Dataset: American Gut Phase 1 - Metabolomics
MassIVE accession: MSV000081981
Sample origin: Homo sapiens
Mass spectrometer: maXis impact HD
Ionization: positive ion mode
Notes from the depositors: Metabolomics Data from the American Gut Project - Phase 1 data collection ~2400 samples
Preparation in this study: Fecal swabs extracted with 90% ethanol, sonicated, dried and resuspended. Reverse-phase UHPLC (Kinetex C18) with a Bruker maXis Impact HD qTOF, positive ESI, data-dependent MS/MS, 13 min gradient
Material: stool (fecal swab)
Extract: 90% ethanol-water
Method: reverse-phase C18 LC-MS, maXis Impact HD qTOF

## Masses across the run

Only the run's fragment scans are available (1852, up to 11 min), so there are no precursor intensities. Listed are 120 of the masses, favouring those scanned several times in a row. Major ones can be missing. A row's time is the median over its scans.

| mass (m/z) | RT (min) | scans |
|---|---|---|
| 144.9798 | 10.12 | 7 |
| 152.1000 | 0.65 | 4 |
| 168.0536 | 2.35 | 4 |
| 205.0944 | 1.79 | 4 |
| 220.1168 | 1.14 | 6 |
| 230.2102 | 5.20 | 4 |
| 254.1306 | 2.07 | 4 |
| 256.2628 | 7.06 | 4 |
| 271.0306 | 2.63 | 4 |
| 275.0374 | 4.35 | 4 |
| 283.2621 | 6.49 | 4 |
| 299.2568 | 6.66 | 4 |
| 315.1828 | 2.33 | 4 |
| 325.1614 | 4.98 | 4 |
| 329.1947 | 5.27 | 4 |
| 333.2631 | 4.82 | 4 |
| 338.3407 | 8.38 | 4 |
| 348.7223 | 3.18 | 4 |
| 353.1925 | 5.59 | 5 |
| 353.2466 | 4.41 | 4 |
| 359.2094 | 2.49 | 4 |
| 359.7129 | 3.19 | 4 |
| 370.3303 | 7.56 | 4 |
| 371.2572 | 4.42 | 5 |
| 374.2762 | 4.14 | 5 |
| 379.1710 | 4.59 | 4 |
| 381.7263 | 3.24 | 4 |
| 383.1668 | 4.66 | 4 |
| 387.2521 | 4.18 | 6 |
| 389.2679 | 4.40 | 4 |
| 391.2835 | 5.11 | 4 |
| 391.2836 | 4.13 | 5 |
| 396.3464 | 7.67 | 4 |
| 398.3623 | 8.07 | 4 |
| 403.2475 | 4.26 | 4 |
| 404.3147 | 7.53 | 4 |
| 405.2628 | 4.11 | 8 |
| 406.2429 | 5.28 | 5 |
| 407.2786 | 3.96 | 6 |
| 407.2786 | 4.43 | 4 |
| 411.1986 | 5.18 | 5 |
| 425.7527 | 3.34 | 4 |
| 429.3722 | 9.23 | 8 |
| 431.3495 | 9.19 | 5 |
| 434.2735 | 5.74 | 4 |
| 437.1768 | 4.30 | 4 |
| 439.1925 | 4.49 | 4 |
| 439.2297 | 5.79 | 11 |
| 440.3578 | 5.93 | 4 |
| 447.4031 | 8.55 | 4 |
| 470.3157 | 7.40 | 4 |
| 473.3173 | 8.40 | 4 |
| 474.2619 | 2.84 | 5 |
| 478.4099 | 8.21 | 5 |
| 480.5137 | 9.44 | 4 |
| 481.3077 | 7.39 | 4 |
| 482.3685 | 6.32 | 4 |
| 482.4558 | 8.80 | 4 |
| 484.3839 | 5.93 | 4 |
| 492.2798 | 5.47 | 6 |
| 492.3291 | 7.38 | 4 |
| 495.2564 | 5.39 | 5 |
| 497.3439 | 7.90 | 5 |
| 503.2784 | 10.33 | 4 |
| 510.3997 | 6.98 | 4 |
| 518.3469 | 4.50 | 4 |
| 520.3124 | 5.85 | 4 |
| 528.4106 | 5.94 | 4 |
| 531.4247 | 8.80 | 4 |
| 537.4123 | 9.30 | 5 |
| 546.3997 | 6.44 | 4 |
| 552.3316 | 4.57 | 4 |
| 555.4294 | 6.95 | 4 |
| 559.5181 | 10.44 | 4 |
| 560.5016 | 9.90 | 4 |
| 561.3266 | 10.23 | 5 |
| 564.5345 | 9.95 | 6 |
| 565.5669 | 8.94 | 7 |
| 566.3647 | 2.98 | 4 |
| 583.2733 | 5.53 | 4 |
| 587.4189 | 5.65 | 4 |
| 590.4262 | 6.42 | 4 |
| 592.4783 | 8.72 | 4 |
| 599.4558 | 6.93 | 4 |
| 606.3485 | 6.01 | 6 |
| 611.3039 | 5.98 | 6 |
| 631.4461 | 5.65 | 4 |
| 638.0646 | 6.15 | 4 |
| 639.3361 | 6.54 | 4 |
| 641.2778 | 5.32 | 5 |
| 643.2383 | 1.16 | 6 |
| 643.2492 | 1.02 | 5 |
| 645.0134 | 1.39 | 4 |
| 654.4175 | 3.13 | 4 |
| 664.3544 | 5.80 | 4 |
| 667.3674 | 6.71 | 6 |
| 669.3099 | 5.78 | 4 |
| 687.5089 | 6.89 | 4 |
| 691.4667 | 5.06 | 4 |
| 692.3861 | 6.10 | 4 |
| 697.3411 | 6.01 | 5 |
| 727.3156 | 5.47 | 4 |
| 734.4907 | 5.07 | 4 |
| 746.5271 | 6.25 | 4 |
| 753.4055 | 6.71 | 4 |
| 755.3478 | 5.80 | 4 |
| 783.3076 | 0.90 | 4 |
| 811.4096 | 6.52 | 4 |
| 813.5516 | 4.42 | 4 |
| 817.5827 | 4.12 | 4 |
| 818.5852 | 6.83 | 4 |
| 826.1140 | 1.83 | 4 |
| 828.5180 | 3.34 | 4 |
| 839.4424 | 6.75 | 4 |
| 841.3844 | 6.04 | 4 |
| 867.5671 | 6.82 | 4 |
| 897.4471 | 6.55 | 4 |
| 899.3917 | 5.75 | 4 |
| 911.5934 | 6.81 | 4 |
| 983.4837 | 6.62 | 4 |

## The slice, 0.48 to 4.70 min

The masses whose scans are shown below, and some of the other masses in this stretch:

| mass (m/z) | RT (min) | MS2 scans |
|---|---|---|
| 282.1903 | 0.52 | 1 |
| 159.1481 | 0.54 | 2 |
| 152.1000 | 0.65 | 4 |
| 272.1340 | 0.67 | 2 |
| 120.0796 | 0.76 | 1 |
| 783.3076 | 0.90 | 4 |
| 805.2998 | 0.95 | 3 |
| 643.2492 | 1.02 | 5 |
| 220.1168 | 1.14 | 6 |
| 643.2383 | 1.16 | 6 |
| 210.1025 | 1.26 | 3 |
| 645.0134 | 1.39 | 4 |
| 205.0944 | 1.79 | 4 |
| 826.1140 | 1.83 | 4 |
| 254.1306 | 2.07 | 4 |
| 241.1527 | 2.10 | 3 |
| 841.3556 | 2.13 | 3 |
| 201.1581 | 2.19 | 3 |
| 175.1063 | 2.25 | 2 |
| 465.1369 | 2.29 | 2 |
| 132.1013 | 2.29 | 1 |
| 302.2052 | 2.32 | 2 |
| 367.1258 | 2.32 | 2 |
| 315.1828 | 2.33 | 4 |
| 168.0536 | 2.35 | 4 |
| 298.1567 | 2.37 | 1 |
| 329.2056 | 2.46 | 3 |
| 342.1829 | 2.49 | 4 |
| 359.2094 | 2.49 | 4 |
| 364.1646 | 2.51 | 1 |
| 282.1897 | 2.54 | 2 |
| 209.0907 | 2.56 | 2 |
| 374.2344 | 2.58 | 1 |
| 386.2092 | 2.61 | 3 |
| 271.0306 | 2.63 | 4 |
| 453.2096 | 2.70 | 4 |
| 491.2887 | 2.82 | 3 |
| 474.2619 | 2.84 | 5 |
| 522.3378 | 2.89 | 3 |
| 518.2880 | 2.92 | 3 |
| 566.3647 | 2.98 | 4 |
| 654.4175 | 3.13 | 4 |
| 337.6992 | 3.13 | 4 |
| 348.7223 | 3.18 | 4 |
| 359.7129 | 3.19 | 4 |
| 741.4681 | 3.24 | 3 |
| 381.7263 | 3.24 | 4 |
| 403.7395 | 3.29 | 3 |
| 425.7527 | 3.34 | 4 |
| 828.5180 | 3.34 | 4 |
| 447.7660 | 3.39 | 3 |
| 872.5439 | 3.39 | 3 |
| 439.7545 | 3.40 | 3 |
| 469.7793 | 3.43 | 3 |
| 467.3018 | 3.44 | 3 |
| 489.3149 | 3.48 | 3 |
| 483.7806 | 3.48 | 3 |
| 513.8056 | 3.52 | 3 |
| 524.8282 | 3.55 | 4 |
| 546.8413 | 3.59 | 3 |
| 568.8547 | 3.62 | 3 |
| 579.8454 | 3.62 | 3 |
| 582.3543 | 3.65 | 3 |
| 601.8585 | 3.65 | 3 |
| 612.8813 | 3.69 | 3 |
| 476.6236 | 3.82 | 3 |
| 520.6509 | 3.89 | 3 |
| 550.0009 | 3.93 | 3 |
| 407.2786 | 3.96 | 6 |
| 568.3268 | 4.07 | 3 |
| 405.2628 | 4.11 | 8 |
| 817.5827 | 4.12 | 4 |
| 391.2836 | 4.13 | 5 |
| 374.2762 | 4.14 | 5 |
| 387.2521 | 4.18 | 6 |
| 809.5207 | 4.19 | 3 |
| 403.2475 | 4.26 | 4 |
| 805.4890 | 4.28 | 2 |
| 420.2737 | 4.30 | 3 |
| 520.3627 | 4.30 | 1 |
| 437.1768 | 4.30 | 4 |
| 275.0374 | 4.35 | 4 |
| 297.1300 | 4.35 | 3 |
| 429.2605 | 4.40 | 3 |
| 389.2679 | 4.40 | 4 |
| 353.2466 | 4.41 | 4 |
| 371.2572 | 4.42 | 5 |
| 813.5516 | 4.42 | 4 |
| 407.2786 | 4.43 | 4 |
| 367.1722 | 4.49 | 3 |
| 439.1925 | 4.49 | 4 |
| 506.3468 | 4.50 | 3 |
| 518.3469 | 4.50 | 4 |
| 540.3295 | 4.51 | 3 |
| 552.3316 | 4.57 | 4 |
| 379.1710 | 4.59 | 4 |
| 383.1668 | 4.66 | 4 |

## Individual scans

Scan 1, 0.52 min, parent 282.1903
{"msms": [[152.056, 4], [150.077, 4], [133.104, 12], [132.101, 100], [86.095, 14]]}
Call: Likely formula C12H27NO6 ([M+H]+, ion C12H28NO6+).
Peak assignments:
- 86.095 C5H12N+
- 132.101 C6H14NO2+
Ranked candidates for C12H27NO6 [M+H]+:
- OCCOCCOCCOCCN(CCO)CCO (0.12)
- OCCOCCNCCOCCOCCOCCO (0.06)
- something else (0.82)

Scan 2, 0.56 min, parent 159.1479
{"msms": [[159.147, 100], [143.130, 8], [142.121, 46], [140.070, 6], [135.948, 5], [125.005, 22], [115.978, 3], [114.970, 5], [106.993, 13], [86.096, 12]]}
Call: Likely formula C8H18N2O ([M+H]+, ion C8H19N2O+).
Peak assignments:
- 86.096 C5H12N+ (C3H7NO lost)
- 142.121 C8H16NO+ (NH3 lost)
- 159.147 C8H19N2O+ precursor
Ranked candidates for C8H18N2O [M+H]+:
- C3:0 Cadaverine, CCC(=O)NCCCCCN (0.20)
- something else (0.80)

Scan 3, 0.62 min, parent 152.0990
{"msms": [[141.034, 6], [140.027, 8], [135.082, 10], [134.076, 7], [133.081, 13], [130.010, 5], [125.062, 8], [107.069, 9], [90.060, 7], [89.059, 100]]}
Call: No confident match or formula.

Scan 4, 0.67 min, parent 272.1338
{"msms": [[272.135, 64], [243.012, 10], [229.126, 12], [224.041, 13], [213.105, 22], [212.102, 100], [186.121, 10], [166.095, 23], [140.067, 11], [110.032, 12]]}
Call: Neutral losses: HNCO to 229.126.

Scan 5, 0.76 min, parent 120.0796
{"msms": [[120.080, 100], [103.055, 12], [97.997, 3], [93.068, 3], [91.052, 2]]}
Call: Composition C8H10N+; not identified further. This scan alone may not settle the call.

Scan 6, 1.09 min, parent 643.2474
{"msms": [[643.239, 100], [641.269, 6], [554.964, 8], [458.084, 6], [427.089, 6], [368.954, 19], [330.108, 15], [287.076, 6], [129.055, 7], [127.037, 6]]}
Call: Unassigned.

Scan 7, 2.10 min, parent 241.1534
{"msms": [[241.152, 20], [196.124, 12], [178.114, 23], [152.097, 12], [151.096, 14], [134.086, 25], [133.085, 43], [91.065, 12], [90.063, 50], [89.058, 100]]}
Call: Ion formula probably C12H21N2O3+. This scan alone may not settle the call.

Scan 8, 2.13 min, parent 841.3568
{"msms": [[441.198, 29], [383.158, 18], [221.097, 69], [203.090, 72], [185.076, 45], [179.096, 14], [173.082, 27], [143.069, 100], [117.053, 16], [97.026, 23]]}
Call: Ion formula probably C33H61O24+. This scan alone may not settle the call.

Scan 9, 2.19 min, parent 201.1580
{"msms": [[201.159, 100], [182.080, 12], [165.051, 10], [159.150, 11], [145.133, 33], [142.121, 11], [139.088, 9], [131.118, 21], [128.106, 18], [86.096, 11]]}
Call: Likely formula C10H20N2O2 ([M+H]+, ion C10H21N2O2+).
Peak assignments:
- 86.096 C5H12N+
- 128.106 C7H14NO+ (C3H7NO lost)
- 131.118 C6H15N2O+ (C4H6O lost)
- 142.121 C8H16NO+ (C2H5NO lost)
- 145.133 C7H17N2O+ (C3H4O lost)
- 201.159 C10H21N2O2+ precursor
Ranked candidates for C10H20N2O2 [M+H]+:
- CCC(=O)NCCCCCNC(C)=O (in silico) (0.11)
- something else (0.89)

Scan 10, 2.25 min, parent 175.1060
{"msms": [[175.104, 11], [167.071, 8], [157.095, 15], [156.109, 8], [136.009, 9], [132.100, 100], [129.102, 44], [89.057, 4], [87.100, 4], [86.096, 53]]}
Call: Likely formula C7H14N2O3 ([M+H]+, ion C7H15N2O3+). This scan alone may not settle the call.
Peak assignments:
- 86.096 C5H12N+ (C2H3NO3 lost)
- 129.102 C6H13N2O+ (CH2O2 lost)
- 132.100 C6H14NO2+ (HNCO lost)
- 157.095 C7H13N2O2+ (H2O lost)
Ranked candidates for C7H14N2O3 [M+H]+:
- 2-(carbamoylamino)-3-methylpentanoic acid, CCC(C)C(NC(N)=O)C(=O)O (0.32)
- CC(C)CC(NC(N)=O)C(=O)O (0.03)
- something else (0.65)

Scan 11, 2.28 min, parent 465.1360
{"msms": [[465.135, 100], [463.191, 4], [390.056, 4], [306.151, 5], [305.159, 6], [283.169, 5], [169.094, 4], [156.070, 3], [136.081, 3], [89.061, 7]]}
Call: Ion formula probably C20H26NaO11+. This scan alone may not settle the call.

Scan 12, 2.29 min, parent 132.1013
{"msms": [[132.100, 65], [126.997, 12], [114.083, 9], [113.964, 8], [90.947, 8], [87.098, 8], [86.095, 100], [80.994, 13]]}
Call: Composition C6H14NO2+; not identified further. Likely class: Carboxylic acids and derivatives. May be an in-source fragment.
Peak assignments:
- 86.095 C5H12N+ (CH2O2 lost)
- 132.100 C6H14NO2+ precursor

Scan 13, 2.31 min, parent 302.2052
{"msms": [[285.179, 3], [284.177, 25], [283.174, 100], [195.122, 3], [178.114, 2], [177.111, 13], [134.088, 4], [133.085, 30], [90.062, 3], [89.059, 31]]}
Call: Likely magnesium adduct ion: MgC16H31O2Na+.

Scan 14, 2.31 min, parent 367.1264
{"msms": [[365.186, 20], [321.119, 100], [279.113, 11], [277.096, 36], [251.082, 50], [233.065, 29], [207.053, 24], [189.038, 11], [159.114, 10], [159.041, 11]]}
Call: Ion formula probably C20H19N2O5+. This scan alone may not settle the call.
Peak assignments:
- 207.053 C13H7N2O+
- 233.065 C12H11NO4+•
- 277.096 C17H13N2O2+ (C3H6O3 lost)
- 321.119 C19H17N2O3+ (CH2O2 lost)

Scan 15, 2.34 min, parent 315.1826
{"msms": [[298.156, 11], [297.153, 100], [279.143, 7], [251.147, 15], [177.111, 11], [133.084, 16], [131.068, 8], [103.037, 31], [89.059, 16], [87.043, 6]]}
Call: Likely magnesium adduct ion: MgC15H31O3S+.

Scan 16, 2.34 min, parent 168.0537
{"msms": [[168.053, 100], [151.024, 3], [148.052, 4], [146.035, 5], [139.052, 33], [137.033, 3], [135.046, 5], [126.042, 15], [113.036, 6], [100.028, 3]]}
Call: Neutral losses: C2H2O to 126.042.

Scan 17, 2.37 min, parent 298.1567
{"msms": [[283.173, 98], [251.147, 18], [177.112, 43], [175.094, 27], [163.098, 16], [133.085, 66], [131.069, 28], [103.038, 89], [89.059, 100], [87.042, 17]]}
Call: Fragments with one fitting formula: 89.059 C4H9O2+, 87.042 C4H7O2+. Commonly read as 89.059 (polyethylene glycol unit), though other structures fit.

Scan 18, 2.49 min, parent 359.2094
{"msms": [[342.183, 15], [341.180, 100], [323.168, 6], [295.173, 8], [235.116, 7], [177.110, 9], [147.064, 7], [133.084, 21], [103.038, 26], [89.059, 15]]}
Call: Likely magnesium adduct ion: MgC17H35O4S+.

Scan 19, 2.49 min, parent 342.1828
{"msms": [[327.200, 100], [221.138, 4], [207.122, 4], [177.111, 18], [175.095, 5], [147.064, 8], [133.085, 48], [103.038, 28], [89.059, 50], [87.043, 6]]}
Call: Likely magnesium adduct ion: MgC18H28N3S+.

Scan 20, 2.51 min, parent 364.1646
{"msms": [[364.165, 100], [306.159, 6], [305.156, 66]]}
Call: Ion formula probably C21H22N3O3+. This scan alone may not settle the call.

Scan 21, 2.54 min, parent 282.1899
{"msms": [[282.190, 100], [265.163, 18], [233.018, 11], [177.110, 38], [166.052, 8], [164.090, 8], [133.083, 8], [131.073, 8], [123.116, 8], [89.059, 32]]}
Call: Ion formula probably C12H28NO6+.
Peak assignments:
- 89.059 C4H9O2+
- 123.116 C9H15+
- 164.090 C6H14NO4+
- 177.110 C8H17O4+
- 265.163 C12H25O6+ (NH3 lost)
- 282.190 C12H28NO6+ precursor

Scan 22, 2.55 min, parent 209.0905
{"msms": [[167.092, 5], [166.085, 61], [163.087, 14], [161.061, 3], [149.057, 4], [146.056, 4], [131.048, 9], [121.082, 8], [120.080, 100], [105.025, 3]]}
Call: Likely N-carbamoylphenylalanine, NC(=O)NC(Cc1ccccc1)C(=O)O (C10H12N2O3, [M+H]+). Likely class: Carboxylic acids and derivatives.
Peak assignments:
- 120.080 C8H10N+ phenylalanine immonium
- 131.048 C9H7O+ (CH6N2O2 lost)
- 166.085 C9H12NO2+ (HNCO lost)
Ranked candidates for C10H12N2O3 [M+H]+:
- N-carbamoylphenylalanine, NC(=O)NC(Cc1ccccc1)C(=O)O (0.75)
- something else (0.25)

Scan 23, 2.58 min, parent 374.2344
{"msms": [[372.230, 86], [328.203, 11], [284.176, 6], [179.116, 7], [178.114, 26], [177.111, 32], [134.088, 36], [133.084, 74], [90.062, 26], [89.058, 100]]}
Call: Ion formula probably C15H36NO9+. This scan alone may not settle the call.
Peak assignments:
- 89.058 C4H9O2+
- 133.084 C6H13O3+
- 177.111 C8H17O4+

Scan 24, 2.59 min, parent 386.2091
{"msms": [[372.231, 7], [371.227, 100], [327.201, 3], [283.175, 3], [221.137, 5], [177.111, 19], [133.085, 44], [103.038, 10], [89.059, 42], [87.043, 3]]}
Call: Likely magnesium adduct ion: MgC13H34N2O9+. This scan alone may not settle the call.

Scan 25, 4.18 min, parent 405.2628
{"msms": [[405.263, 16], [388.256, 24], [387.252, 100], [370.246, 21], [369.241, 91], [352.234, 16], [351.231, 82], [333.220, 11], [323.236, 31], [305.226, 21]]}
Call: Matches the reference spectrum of 3a-7,12-diketo-cholanic-acid. Formula C24H36O5, ion [M+H]+, structure C12CC(=O)C3C(CC(=O)C4(C)C(C(C)CCC(=O)O)CCC34)C1(C)CCC(O)C2.
Peak assignments:
- 305.226 C23H29+
- 323.236 C23H31O+
- 333.220 C24H29O+
- 351.231 C24H31O2+ (3 H2O lost)
- 369.241 C24H33O3+ (2 H2O lost)
- 387.252 C24H35O4+ (H2O lost)
- 405.263 C24H37O5+ precursor

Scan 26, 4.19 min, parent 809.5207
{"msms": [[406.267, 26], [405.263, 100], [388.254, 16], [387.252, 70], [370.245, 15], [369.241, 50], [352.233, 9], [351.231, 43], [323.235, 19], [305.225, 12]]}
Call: Appears at about the same time as scan 25, and together they fit one molecule, C24H36O5, as [M+H]+ there and [2M+H]+ here. That would make the ion C48H73O10+.
Peak assignments:
- 305.225 C23H29+
- 323.235 C23H31O+
- 351.231 C24H31O2+
- 369.241 C24H33O3+
- 387.252 C24H35O4+
- 405.263 C24H37O5+

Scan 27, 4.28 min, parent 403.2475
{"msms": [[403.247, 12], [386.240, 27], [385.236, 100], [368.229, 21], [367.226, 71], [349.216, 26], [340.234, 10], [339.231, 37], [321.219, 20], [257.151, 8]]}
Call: Putatively Dehydrocholic acid (C24H34O5, [M+H]+): CC(CCC(=O)O)C1CCC2C3C(=O)CC4CC(=O)CCC4(C)C3CC(=O)C12C.
Peak assignments:
- 257.151 C17H21O2+
- 321.219 C23H29O+
- 339.231 C23H31O2+ (CH2O2 + H2O lost)
- 349.216 C24H29O2+ (3 H2O lost)
- 367.226 C24H31O3+ (2 H2O lost)
- 385.236 C24H33O4+ (H2O lost)
- 403.247 C24H35O5+ precursor

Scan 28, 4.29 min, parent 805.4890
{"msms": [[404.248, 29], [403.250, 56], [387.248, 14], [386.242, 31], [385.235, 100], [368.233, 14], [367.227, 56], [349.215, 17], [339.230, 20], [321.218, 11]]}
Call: Comes out with scan 27, and together they fit one molecule, C24H34O5, as [M+H]+ there and [2M+H]+ here. So this ion is probably C48H69O10+.
Peak assignments:
- 321.218 C23H29O+
- 339.230 C23H31O2+
- 349.215 C24H29O2+
- 367.227 C17H35O8+
- 385.235 C24H33O4+
- 386.242 C24H34O4+•
- 387.248 C24H35O4+
- 404.248 C31H32+•

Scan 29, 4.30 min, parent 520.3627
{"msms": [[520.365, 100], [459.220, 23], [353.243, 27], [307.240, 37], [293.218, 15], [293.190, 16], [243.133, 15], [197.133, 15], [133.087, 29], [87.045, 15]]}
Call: Fragments with one fitting formula: 87.045 C4H7O2+.

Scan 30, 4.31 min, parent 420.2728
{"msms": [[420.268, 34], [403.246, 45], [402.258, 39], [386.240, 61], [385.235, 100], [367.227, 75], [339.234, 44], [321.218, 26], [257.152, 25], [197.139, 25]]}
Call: Comes out with scan 27, and together they fit one molecule, C24H34O5, as [M+H]+ there and [M+NH4]+ here. So this ion is probably C24H38NO5+.
Peak assignments:
- 257.152 C17H21O2+
- 321.218 C23H29O+
- 367.227 C24H31O3+ (2 H2O + NH3 lost)
- 385.235 C24H33O4+ (H2O + NH3 lost)
- 386.240 C24H34O4+•
- 402.258 C24H36NO4+ (H2O lost)
- 403.246 C24H35O5+ (NH3 lost)
- 420.268 C24H38NO5+ precursor
Ranked candidates for C24H34O5 [M+NH4]+:
- Dehydrocholic acid, CC(CCC(=O)O)C1CCC2C3C(=O)CC4CC(=O)CCC4(C)C3CC(=O)C12C (0.20)
- CC(CCC(=O)O)C1CCC2C3CC(=O)C4CC(=O)CCC4(C)C3CC(=O)C12C (0.08)
- 3,12,15-Trioxo-5beta-cholan-24-oic Acid, CC(CCC(=O)O)C1CC(=O)C2C3CCC4CC(=O)CCC4(C)C3CC(=O)C12C (0.07)
- something else (0.65)

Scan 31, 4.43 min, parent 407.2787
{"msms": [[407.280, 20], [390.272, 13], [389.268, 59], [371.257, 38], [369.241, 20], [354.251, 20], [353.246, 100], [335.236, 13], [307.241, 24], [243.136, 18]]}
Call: C24H38O5, [M+H]+: 3-alpha-7-beta-12-keto or an isomer (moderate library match). CC(CCC(=O)O)C1CCC2C3C(O)CC4CC(O)CCC4(C)C3CC(=O)C12C Could also be 7-Ketodeoxycholic acid (CC(CCC(=O)O)C1CCC2C3C(=O)CC4CC(O)CCC4(C)C3CC(O)C12C).
Peak assignments:
- 307.241 C23H31+
- 335.236 C24H31O+
- 353.246 C24H33O2+ (3 H2O lost)
- 371.257 C24H35O3+ (2 H2O lost)
- 389.268 C24H37O4+ (H2O lost)
- 407.280 C24H39O5+ precursor

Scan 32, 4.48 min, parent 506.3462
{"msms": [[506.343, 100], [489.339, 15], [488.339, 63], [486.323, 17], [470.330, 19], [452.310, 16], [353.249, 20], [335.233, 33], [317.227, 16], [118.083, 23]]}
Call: Composition C29H48NO6+; not identified further.

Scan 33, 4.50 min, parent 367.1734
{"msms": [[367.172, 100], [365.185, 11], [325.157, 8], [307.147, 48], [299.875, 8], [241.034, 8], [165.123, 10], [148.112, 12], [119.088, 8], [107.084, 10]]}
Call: Ion formula probably C17H28NaO7+. This scan alone may not settle the call.

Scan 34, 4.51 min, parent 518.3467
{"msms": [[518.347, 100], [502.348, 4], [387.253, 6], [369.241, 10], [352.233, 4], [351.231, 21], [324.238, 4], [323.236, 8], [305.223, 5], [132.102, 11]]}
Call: Likely formula C30H47NO6 ([M+H]+, ion C30H48NO6+).
Peak assignments:
- 132.102 C6H14NO2+
- 323.236 C23H31O+
- 369.241 C24H33O3+
- 387.253 C27H33NO+•
- 518.347 C30H48NO6+ precursor
Ranked candidates for C30H47NO6 [M+H]+:
- CC(C)CC(NC(=O)CCC(C)C1CCC2C3C(=O)CC4CC(O)CCC4(C)C3CC(=O)C12C)C(=O)O (in silico) (0.07)
- CCC(C)C(NC(=O)CCC(C)C1CCC2C3C(=O)CC4CC(O)CCC4(C)C3CC(=O)C12C)C(=O)O (in silico) (0.06)
- something else (0.87)

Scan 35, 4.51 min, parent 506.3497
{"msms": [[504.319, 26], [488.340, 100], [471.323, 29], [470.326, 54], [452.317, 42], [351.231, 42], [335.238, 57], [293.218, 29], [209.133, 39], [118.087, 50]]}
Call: Composition C29H48NO6+; not identified further. This scan alone may not settle the call.

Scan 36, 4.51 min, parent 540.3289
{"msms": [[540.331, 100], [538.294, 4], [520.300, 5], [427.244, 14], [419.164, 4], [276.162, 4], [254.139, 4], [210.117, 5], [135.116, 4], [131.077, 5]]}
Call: Elutes with scan 34, and together they fit one molecule, C30H47NO6, as [M+H]+ there and [M+Na]+ here. Going by this scan only: Fragments with one fitting formula: 135.116 C10H15+.

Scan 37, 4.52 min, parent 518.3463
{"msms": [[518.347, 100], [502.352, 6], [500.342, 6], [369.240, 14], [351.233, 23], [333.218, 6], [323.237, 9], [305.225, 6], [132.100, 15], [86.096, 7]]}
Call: Ion formula probably C30H48NO6+.

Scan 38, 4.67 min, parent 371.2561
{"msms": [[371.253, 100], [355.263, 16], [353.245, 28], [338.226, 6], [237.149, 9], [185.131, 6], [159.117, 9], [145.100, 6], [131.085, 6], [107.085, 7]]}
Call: This mass peaks at the same time as that of scan 31, and together they fit one molecule, C24H38O5, as [M+H]+ there and [M+H-2H2O]+ here. That would make the ion C24H35O3+.

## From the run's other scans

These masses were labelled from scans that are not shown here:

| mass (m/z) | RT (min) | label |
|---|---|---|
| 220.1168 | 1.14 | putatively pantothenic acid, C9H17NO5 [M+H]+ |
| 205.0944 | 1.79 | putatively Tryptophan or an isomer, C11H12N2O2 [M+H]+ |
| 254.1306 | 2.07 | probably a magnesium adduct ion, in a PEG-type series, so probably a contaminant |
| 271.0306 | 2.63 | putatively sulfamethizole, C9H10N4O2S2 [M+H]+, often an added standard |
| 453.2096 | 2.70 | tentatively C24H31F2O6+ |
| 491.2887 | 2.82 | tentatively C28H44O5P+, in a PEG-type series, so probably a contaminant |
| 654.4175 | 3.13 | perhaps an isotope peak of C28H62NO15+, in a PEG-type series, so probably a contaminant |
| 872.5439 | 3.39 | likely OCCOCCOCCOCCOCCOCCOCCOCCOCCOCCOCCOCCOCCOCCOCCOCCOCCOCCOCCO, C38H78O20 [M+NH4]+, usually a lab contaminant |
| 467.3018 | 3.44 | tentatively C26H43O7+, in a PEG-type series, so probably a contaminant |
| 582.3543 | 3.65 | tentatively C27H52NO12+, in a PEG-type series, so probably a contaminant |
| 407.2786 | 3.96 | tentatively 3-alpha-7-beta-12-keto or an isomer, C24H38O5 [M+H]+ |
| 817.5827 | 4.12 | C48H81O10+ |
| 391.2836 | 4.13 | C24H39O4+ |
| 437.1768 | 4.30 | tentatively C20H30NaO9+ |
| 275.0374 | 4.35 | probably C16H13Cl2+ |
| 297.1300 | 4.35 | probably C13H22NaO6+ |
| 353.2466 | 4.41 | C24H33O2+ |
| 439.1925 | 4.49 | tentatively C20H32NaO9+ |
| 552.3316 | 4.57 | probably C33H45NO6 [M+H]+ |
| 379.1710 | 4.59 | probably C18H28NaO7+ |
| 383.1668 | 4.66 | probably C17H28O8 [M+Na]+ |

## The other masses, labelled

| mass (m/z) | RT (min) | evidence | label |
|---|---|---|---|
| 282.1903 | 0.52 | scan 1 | probably C12H27NO6 [M+H]+ |
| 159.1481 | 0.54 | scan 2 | probably C8H18N2O [M+H]+ |
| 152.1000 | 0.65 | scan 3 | unknown |
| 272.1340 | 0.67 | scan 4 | unknown |
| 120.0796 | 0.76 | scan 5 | probably C8H10N+ |
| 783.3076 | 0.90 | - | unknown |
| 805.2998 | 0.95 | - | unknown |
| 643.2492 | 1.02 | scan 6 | unknown |
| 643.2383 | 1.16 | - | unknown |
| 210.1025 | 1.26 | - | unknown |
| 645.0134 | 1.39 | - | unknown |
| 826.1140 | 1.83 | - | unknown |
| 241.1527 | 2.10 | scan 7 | tentatively C12H21N2O3+ |
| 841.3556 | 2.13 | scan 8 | tentatively C33H61O24+ |
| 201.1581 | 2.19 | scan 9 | probably C10H20N2O2 [M+H]+ |
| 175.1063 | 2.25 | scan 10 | probably C7H14N2O3 [M+H]+ |
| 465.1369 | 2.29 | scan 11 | tentatively C20H26NaO11+ |
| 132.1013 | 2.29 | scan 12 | C6H14NO2+ |
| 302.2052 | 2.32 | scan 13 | probably a magnesium adduct ion |
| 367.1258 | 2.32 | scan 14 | tentatively C20H19N2O5+ |
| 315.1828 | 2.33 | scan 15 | probably a magnesium adduct ion, in a PEG-type series, so probably a contaminant |
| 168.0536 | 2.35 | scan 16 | unknown |
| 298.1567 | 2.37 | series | probably a PEG-type polymer or detergent, one of a series with steps of C2H4O |
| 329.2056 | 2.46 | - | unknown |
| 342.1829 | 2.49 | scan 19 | probably a magnesium adduct ion, in a PEG-type series, so probably a contaminant |
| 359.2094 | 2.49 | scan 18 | probably a magnesium adduct ion, in a PEG-type series, so probably a contaminant |
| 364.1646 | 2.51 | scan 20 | tentatively C21H22N3O3+ |
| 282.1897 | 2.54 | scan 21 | tentatively C12H28NO6+ |
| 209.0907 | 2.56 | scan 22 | likely N-carbamoylphenylalanine, C10H12N2O3 [M+H]+ |
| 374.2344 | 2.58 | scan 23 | tentatively C15H36NO9+ |
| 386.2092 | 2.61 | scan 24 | probably a magnesium adduct ion, in a PEG-type series, so probably a contaminant |
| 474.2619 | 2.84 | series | probably a PEG-type polymer or detergent, one of a series with steps of C2H4O |
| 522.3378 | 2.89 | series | probably a PEG-type polymer or detergent, one of a series with steps of C2H4O |
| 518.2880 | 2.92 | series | probably a PEG-type polymer or detergent, one of a series with steps of C2H4O |
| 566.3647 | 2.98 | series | probably a PEG-type polymer or detergent, one of a series with steps of C2H4O |
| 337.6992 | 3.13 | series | probably a PEG-type polymer or detergent, one of a series with steps of C2H4O |
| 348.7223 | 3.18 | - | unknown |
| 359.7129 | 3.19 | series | probably a PEG-type polymer or detergent, one of a series with steps of C2H4O |
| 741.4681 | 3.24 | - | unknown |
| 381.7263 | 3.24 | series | probably a PEG-type polymer or detergent, one of a series with steps of C2H4O |
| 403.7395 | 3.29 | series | probably a PEG-type polymer or detergent, one of a series with steps of C2H4O |
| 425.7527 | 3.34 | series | probably a PEG-type polymer or detergent, one of a series with steps of C2H4O |
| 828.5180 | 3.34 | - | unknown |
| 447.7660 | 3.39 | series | probably a PEG-type polymer or detergent, one of a series with steps of C2H4O |
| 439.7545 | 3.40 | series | probably a PEG-type polymer or detergent, one of a series with steps of C2H4O |
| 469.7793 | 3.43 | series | probably a PEG-type polymer or detergent, one of a series with steps of C2H4O |
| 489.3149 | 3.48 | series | probably a PEG-type polymer or detergent, one of a series with steps of C2H4O |
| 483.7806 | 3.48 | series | probably a PEG-type polymer or detergent, one of a series with steps of C2H4O |
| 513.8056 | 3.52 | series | probably a PEG-type polymer or detergent, one of a series with steps of C2H4O |
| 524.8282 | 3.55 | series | probably a PEG-type polymer or detergent, one of a series with steps of C2H4O |
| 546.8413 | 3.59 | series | probably a PEG-type polymer or detergent, one of a series with steps of C2H4O |
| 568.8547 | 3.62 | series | probably a PEG-type polymer or detergent, one of a series with steps of C2H4O |
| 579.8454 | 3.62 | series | probably a PEG-type polymer or detergent, one of a series with steps of C2H4O |
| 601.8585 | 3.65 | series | probably a PEG-type polymer or detergent, one of a series with steps of C2H4O |
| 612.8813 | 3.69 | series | probably a PEG-type polymer or detergent, one of a series with steps of C2H4O |
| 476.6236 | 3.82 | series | probably a PEG-type polymer or detergent, one of a series with steps of C2H4O |
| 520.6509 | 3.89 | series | probably a PEG-type polymer or detergent, one of a series with steps of C2H4O |
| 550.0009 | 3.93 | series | probably a PEG-type polymer or detergent, one of a series with steps of C2H4O |
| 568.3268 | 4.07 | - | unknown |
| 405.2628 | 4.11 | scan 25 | putatively 3a-7,12-diketo-cholanic-acid, C24H36O5 [M+H]+ |
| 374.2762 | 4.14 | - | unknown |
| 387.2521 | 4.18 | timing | probably [M+H-H2O]+ of the molecule that gives 405.2628 (putatively 3a-7,12-diketo-cholanic-acid) |
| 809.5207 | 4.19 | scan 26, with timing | probably [2M+H]+ of the molecule that gives 405.2628 (putatively 3a-7,12-diketo-cholanic-acid) |
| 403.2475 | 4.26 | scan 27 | putatively Dehydrocholic acid, C24H34O5 [M+H]+ |
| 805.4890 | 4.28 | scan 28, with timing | probably [2M+H]+ of the molecule that gives 403.2475 (putatively Dehydrocholic acid) |
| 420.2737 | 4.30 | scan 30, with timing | probably [M+NH4]+ of the molecule that gives 403.2475 (putatively Dehydrocholic acid) |
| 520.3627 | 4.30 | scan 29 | unknown |
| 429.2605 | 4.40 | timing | probably [M+Na]+ of the molecule that gives 407.2786 (tentatively 3-alpha-7-beta-12-keto or an isomer) |
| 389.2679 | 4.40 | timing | probably [M+H-H2O]+ of the molecule that gives 407.2786 (tentatively 3-alpha-7-beta-12-keto or an isomer) |
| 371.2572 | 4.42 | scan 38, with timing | probably [M+H-2H2O]+ of the molecule that gives 407.2786 (tentatively 3-alpha-7-beta-12-keto or an isomer) |
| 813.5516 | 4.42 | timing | probably [2M+H]+ of the molecule that gives 407.2786 (tentatively 3-alpha-7-beta-12-keto or an isomer) |
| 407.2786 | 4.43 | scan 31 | tentatively 3-alpha-7-beta-12-keto or an isomer, C24H38O5 [M+H]+ |
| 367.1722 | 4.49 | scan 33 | tentatively C17H28NaO7+ |
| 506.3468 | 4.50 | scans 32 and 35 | probably C29H48NO6+ |
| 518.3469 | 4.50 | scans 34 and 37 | probably C30H47NO6 [M+H]+ |
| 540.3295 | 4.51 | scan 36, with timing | probably [M+Na]+ of the molecule that gives 518.3469 (C30H47NO6) |

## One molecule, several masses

- At 4.11 min, 3 masses probably come from one molecule, putatively 3a-7,12-diketo-cholanic-acid (C24H36O5): 405.2628 [M+H]+, 387.2521 [M+H-H2O]+ and 809.5207 [2M+H]+.
- At 4.26 min, 3 masses probably come from one molecule, putatively Dehydrocholic acid (C24H34O5): 403.2475 [M+H]+, 420.2737 [M+NH4]+ and 805.4890 [2M+H]+.
- At 4.43 min, 5 masses probably come from one molecule, tentatively 3-alpha-7-beta-12-keto or an isomer (C24H38O5): 407.2786 [M+H]+, 429.2605 [M+Na]+, 389.2679 [M+H-H2O]+, 371.2572 [M+H-2H2O]+ and 813.5516 [2M+H]+.
- At 4.50 min, 2 masses probably come from one molecule, C30H47NO6: 518.3469 [M+H]+ and 540.3295 [M+Na]+.